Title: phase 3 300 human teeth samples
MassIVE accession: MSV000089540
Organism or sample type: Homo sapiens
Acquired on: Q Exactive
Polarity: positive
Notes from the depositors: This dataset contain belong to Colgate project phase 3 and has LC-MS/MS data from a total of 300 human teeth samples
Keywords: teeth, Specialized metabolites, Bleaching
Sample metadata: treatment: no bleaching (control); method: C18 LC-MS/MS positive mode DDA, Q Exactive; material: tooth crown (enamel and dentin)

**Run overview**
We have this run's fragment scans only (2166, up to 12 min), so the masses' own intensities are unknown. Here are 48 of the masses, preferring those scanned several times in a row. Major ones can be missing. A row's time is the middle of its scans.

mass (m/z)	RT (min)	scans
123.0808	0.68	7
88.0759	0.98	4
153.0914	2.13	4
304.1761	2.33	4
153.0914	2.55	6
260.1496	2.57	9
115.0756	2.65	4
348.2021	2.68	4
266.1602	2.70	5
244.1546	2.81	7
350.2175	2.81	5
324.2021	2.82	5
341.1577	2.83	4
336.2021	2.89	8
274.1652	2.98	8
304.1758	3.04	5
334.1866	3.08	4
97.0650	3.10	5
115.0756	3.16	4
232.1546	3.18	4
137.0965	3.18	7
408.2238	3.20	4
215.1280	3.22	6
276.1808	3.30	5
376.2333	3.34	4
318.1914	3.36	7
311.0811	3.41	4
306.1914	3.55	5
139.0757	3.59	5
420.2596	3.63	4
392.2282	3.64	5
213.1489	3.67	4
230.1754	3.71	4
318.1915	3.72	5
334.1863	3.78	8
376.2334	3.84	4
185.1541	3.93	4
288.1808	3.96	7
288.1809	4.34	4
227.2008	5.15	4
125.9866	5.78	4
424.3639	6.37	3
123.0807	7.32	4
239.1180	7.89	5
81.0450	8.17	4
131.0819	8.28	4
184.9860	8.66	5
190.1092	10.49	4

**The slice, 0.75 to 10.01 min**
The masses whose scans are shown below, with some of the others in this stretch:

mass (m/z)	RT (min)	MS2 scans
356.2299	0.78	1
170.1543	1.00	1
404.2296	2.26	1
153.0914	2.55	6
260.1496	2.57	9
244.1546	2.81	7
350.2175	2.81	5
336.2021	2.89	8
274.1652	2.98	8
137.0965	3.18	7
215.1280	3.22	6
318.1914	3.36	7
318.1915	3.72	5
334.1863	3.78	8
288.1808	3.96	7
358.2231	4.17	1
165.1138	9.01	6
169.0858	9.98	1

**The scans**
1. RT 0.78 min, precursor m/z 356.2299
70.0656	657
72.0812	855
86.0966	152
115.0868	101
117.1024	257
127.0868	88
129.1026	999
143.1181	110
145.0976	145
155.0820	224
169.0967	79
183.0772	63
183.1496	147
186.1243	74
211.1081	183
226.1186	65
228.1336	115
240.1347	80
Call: Best ion formula, uncertain: C16H30N5O4+. Estimated probability 0.56.
Annotated peaks:
240.1347: C11H18N3O3+
226.1186: C10H16N3O3+
211.1081: C10H15N2O3+
186.1243: C8H16N3O2+
183.1496: C10H19N2O+
183.0772: C8H11N2O3+
155.0820: C7H11N2O2+
145.0976: C6H13N2O2+
143.1181: C7H15N2O+
129.1026: C6H13N2O+
127.0868: C6H11N2O+
117.1024: C5H13N2O+
115.0868: C5H11N2O+
86.0966: C5H12N+
72.0812: C4H10N+
70.0656: C4H8N+

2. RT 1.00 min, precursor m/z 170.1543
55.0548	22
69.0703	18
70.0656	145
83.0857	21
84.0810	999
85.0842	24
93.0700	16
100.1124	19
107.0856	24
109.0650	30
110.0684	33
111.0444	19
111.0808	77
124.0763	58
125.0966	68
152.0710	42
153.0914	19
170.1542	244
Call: C10H20NO+; most likely C10H19NO as [M+H]+. No structure assigned. Estimated probability 0.78.
Annotated peaks:
170.1542: precursor
125.0966: C8H13O+
111.0808: C7H11O+
84.0810: C5H10N+
70.0656: C4H8N+

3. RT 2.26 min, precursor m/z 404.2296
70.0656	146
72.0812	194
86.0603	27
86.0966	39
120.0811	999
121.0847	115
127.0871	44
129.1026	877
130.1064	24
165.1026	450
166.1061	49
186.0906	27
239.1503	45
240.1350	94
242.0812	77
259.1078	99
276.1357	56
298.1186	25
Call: C20H30N5O4+; most likely C20H29N5O4 as [M+H]+. No structure assigned. Estimated probability 0.76.
Structure candidates for C20H29N5O4 [M+H]+, most likely first:
NC(=O)CCC(NC(=O)C(N)Cc1ccccc1)C(=O)NCC(=O)N1CCCC1 (in silico): 0.13
other: 0.87
Annotated peaks:
276.1357: C14H18N3O3+
259.1078: C14H15N2O3+
242.0812: C14H12NO3+
240.1350: C11H18N3O3+
239.1503: C11H19N4O2+
165.1026: C9H13N2O+
129.1026: C6H13N2O+
127.0871: C6H11N2O+
120.0811: C8H10N+
72.0812: C4H10N+
70.0656: C4H8N+

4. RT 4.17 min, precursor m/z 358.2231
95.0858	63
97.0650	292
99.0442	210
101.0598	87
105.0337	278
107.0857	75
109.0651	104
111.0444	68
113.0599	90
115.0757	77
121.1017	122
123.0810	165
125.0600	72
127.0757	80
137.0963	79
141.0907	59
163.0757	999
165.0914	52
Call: Best ion formula, uncertain: C18H32NO6+. This ion alone may not settle the call. Estimated probability 0.86.
Annotated peaks:
165.0914: C10H13O2+
163.0757: C10H11O2+
141.0907: C8H13O2+
137.0963: C9H13O+
127.0757: C7H11O2+
125.0600: C7H9O2+
121.1017: C9H13+
115.0757: C6H11O2+
113.0599: C6H9O2+
111.0444: C6H7O2+
109.0651: C7H9O+
107.0857: C8H11+
105.0337: C7H5O+
101.0598: C5H9O2+
99.0442: C5H7O2+
97.0650: C6H9O+
95.0858: C7H11+

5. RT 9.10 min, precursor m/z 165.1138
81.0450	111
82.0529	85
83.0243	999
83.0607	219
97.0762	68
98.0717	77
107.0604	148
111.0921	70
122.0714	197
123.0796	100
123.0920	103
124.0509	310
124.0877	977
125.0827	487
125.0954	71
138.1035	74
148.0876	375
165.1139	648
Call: The ion is C8H13N4+. Estimated probability 1.00.
Annotated peaks:
165.1139: precursor
148.0876: C8H10N3+
138.1035: C7H12N3+
125.0827: C5H9N4+
124.0877: C6H10N3+
122.0714: C6H8N3+
111.0921: C6H11N2+
107.0604: C6H7N2+
98.0717: C4H8N3+
97.0762: C5H9N2+
83.0607: C4H7N2+
81.0450: C4H5N2+

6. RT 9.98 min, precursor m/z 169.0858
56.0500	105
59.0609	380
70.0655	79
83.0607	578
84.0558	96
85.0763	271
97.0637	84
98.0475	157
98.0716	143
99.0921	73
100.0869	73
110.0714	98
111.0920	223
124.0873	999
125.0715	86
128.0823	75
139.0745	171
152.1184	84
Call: Best ion formula, uncertain: C9H13O3+. May be an in-source fragment. Much of the strong signal is not assigned to this ion.

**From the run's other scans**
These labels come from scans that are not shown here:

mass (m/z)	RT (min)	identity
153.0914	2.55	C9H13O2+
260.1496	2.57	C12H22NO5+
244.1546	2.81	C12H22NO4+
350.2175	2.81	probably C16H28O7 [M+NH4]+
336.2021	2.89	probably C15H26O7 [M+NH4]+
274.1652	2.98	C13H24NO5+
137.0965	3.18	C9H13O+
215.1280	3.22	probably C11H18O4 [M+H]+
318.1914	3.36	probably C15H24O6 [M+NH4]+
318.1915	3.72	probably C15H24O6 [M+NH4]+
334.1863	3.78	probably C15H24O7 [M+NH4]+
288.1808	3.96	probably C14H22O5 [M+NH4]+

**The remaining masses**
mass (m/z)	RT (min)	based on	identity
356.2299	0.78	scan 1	tentatively C16H30N5O4+
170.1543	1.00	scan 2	probably C10H19NO [M+H]+
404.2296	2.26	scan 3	probably C20H29N5O4 [M+H]+
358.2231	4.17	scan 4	tentatively C18H32NO6+
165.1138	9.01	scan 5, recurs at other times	C8H13N4+ (perhaps background, or a peak's tail)
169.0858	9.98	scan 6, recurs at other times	tentatively C9H13O3+ (the spectrum may be mixed) (perhaps background, or a peak's tail)